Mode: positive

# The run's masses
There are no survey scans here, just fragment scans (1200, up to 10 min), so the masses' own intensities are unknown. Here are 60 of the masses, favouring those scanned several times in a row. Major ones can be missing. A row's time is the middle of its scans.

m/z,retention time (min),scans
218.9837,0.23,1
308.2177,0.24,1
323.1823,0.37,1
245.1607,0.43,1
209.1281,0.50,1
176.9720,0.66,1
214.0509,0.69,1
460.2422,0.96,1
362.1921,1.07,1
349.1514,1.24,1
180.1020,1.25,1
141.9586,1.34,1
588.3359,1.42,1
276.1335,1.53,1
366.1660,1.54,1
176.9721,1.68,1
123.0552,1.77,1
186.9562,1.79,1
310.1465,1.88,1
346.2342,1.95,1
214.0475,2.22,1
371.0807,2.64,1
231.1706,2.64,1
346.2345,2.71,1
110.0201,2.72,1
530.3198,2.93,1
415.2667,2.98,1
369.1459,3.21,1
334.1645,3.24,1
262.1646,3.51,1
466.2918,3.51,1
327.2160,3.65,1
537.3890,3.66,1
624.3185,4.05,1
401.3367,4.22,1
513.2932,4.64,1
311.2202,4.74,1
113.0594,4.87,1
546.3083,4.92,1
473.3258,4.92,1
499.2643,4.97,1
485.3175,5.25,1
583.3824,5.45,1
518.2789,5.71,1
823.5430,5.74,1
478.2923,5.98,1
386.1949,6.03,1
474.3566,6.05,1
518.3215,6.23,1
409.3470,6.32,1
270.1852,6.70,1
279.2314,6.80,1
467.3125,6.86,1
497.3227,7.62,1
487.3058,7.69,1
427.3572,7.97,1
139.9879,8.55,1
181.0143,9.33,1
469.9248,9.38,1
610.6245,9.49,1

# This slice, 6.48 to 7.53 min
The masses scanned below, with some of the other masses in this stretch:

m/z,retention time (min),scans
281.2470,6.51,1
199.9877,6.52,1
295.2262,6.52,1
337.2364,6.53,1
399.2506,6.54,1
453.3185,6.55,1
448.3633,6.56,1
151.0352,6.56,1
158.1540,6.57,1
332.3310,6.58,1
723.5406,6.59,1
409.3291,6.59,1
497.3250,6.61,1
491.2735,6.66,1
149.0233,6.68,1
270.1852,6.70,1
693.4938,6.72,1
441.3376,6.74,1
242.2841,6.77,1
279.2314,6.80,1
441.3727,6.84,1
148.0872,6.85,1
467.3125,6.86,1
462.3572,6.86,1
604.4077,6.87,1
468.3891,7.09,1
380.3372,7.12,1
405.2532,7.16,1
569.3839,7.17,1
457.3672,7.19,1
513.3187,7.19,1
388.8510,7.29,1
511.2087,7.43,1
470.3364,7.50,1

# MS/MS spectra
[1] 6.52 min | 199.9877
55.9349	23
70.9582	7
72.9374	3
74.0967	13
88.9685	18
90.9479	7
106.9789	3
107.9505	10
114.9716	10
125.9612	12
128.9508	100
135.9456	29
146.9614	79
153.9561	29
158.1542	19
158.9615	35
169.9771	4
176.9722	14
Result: Likely inorganic or metal-containing ion.

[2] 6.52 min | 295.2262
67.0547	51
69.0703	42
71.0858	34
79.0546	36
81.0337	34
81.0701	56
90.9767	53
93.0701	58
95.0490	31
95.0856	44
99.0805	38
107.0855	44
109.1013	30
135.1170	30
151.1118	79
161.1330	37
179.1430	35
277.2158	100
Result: Likely formula C18H30O3 ([M+H]+, ion C18H31O3+).
Peaks:
  m/z 277.2158 C18H29O2+
  m/z 179.1430 C12H19O+
  m/z 161.1330 C12H17+
  m/z 151.1118 C10H15O+
  m/z 135.1170 C10H15+
  m/z 109.1013 C8H13+
  m/z 107.0855 C8H11+
  m/z 99.0805 C6H11O+
  m/z 95.0856 C7H11+
  m/z 95.0490 C6H7O+
  m/z 93.0701 C7H9+
  m/z 81.0701 C6H9+
  m/z 81.0337 C5H5O+
  m/z 79.0546 C6H7+
  m/z 71.0858 C5H11+
  m/z 69.0703 C5H9+
  m/z 67.0547 C5H7+

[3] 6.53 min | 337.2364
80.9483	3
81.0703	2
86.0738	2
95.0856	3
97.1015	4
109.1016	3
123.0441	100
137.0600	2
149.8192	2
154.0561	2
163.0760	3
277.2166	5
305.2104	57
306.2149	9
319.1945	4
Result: Best ion formula, uncertain: C20H33O4+.
Candidates for C20H32O4 [M+H]+, with the chance of each:
  COC(=O)CCCCCCCCCCCCc1cc(O)cc(O)c1 (in silico), p=0.14
  not listed, p=0.86
Peaks:
  m/z 305.2104 C19H29O3+
  m/z 277.2166 C18H29O2+
  m/z 123.0441 C7H7O2+

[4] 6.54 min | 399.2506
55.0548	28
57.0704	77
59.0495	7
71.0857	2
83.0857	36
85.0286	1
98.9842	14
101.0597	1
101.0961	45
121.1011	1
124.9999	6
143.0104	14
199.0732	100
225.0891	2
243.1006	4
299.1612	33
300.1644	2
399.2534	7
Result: Likely Tri(butoxyethyl)phosphate, CCCCOCCOP(=O)(OCCOCCCC)OCCOCCCC (C18H39O7P, [M+H]+). Class: Organic phosphoric acids and derivatives.
Candidates for C18H39O7P [M+H]+, with the chance of each:
  Tri(butoxyethyl)phosphate, CCCCOCCOP(=O)(OCCOCCCC)OCCOCCCC, p=0.86
  not listed, p=0.14
Peaks:
  m/z 399.2534 C18H40O7P+ (precursor)
  m/z 299.1612 C12H28O6P+
  m/z 199.0732 C6H16O5P+
  m/z 143.0104 C2H8O5P+
  m/z 124.9999 C2H6O4P+
  m/z 101.0961 C6H13O+
  m/z 98.9842 H4O4P+
  m/z 83.0857 C6H11+
  m/z 59.0495 C3H7O+
  m/z 57.0704 C4H9+
  m/z 55.0548 C4H7+

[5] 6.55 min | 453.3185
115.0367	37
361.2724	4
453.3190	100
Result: Likely formula C24H46O6 ([M+Na]+, ion C24H46NaO6+).
Peaks:
  m/z 453.3190 C24H46NaO6+ (precursor)
  m/z 115.0367 C3H8NaO3+

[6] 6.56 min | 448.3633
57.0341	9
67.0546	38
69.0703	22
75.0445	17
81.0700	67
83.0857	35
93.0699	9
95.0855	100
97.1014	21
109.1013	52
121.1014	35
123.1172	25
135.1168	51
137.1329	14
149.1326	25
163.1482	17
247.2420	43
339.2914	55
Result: Elutes with scan 5, and the two masses fit one molecule, C24H46O6, as [M+Na]+ there and [M+NH4]+ here. Tentatively Diglyceryl monooleate, CCCCCCCCC=CCCCCCCCC(=O)OCC(O)COCC(O)CO or a related isomer (C24H46O6, [M+NH4]+). Class: Glycerolipids.
Candidates for C24H46O6 [M+NH4]+, with the chance of each:
  Diglyceryl monooleate, CCCCCCCCC=CCCCCCCCC(=O)OCC(O)COCC(O)CO, p=0.28
  [2-(2,3-dihydroxypropoxy)-3-hydroxypropyl] octadec-9-enoate, CCCCCCCCC=CCCCCCCCC(=O)OCC(CO)OCC(O)CO, p=0.09
  CCCCCCCCC=CCCCCCCCC(=O)OC(CO)COCC(O)CO, p=0.06
  not listed, p=0.57
Peaks:
  m/z 339.2914 C21H39O3+
  m/z 163.1482 C12H19+
  m/z 149.1326 C11H17+
  m/z 137.1329 C10H17+
  m/z 135.1168 C10H15+
  m/z 123.1172 C9H15+
  m/z 121.1014 C9H13+
  m/z 109.1013 C8H13+
  m/z 97.1014 C7H13+
  m/z 95.0855 C7H11+
  m/z 93.0699 C7H9+
  m/z 83.0857 C6H11+
  m/z 81.0700 C6H9+
  m/z 75.0445 C3H7O2+
  m/z 69.0703 C5H9+
  m/z 67.0546 C5H7+
  m/z 57.0341 C3H5O+

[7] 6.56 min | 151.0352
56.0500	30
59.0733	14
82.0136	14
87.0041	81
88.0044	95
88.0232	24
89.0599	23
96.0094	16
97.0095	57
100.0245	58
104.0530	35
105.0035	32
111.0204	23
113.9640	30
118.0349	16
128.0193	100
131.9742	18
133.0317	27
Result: Probably not a sample metabolite as such: magnesium adduct ion, MgC5H7N2O2+.

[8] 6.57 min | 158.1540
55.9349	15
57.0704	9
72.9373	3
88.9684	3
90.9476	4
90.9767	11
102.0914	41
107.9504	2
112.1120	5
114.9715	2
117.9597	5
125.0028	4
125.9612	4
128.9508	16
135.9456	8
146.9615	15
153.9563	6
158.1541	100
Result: Likely formula C9H19NO ([M+H]+, ion C9H20NO+).

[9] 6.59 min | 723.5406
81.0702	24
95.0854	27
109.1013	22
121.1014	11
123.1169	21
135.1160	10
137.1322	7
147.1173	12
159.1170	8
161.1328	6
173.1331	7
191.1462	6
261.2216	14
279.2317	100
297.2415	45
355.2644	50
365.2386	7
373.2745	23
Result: Likely formula C39H77N2O6P ([M+Na]+, ion C39H77N2NaO6P+). Class: Sphingolipids. A better scan would help confirm this.
Peaks:
  m/z 355.2644 C24H35O2+
  m/z 279.2317 C18H31O2+
  m/z 261.2216 C18H29O+
  m/z 173.1331 C13H17+
  m/z 161.1328 C12H17+
  m/z 159.1170 C12H15+
  m/z 147.1173 C11H15+
  m/z 137.1322 C10H17+
  m/z 135.1160 C10H15+
  m/z 123.1169 C9H15+
  m/z 121.1014 C9H13+
  m/z 109.1013 C8H13+
  m/z 95.0854 C7H11+
  m/z 81.0702 C6H9+

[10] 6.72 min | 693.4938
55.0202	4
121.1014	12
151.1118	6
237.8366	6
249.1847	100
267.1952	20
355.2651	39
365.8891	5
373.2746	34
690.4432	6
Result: Formula candidates: C40H69O9+ 0.74. If right, neutral C40H68O9, [M+H]+. If C40H69O9+: fragments: 373.2746 C24H37O3+, 355.2651 C24H35O2+, 267.1952 C16H27O3+, 249.1847 C16H25O2+, 151.1118 C10H15O+, 121.1014 C9H13+.

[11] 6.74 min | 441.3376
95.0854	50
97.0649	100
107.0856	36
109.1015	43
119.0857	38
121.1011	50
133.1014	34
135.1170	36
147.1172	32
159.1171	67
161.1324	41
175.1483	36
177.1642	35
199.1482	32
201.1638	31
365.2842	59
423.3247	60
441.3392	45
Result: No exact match. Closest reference: Alisol B 23-acetate, CC(=O)OC(CC(C)C1=C2CC(O)C3C4(C)CCC(=O)C(C)(C)C4CCC3(C)C2(C)CC1)C1OC1(C)C ([M+H-H2O]+ 497.3625), shifted by -56.0262 (-C3H4O). (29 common, 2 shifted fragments) That gives C29H45O3+. The link is tentative.
Peaks:
  m/z 441.3392 C29H45O3+ (precursor)
  m/z 365.2842 C26H37O+
  m/z 201.1638 C15H21+
  m/z 199.1482 C15H19+
  m/z 175.1483 C13H19+
  m/z 161.1324 C12H17+
  m/z 159.1171 C12H15+
  m/z 147.1172 C11H15+
  m/z 135.1170 C10H15+
  m/z 133.1014 C10H13+
  m/z 121.1011 C9H13+
  m/z 119.0857 C9H11+
  m/z 109.1015 C8H13+
  m/z 107.0856 C8H11+
  m/z 97.0649 C6H9O+
  m/z 95.0854 C7H11+

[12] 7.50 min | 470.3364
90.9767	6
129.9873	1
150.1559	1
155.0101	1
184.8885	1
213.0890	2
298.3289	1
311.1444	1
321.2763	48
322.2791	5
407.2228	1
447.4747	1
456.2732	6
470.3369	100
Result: Formula candidates: C24H50NNaO4P+ 0.10.

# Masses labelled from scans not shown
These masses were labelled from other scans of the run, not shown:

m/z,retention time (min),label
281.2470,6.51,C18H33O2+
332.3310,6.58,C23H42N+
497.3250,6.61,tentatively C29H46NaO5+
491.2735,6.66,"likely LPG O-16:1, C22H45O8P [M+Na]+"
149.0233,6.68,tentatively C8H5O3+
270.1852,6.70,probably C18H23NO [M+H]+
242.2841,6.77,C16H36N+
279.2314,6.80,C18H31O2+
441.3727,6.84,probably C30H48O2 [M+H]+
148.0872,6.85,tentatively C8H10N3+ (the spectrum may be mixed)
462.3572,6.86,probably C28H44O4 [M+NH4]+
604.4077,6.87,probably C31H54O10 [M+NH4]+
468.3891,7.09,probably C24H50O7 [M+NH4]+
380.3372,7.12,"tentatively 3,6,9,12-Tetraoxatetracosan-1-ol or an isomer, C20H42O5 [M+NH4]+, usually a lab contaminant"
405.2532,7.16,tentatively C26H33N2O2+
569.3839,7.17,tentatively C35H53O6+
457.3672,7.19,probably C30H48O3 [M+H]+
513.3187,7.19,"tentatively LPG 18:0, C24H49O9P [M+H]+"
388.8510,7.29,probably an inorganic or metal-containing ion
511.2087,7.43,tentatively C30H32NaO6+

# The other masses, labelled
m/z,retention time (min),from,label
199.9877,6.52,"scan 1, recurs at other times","probably an inorganic or metal-containing ion (perhaps background, or a peak's tail)"
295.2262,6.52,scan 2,probably C18H30O3 [M+H]+
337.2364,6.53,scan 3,tentatively C20H33O4+
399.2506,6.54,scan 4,"likely Tri(butoxyethyl)phosphate, C18H39O7P [M+H]+, usually a lab contaminant"
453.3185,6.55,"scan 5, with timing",probably [M+Na]+ of the molecule that gives 448.3633 (tentatively Diglyceryl monooleate or an isomer)
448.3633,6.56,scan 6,"tentatively Diglyceryl monooleate or an isomer, C24H46O6 [M+NH4]+"
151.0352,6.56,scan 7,probably a magnesium adduct ion
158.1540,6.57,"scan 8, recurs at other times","probably C9H19NO [M+H]+ (perhaps background, or a peak's tail)"
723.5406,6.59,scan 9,probably C39H77N2O6P [M+Na]+
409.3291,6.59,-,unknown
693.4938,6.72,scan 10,unknown
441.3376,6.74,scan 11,C29H45O3+
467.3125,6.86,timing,probably [M+Na]+ of the molecule that gives 462.3572 (C28H44O4)
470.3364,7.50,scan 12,unknown

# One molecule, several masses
- At 6.56 min, 2 masses probably come from one molecule, tentatively Diglyceryl monooleate or an isomer (C24H46O6): 448.3633 [M+NH4]+ and 453.3185 [M+Na]+.
- At 6.86 min, 2 masses probably come from one molecule, C28H44O4: 462.3572 [M+NH4]+ and 467.3125 [M+Na]+.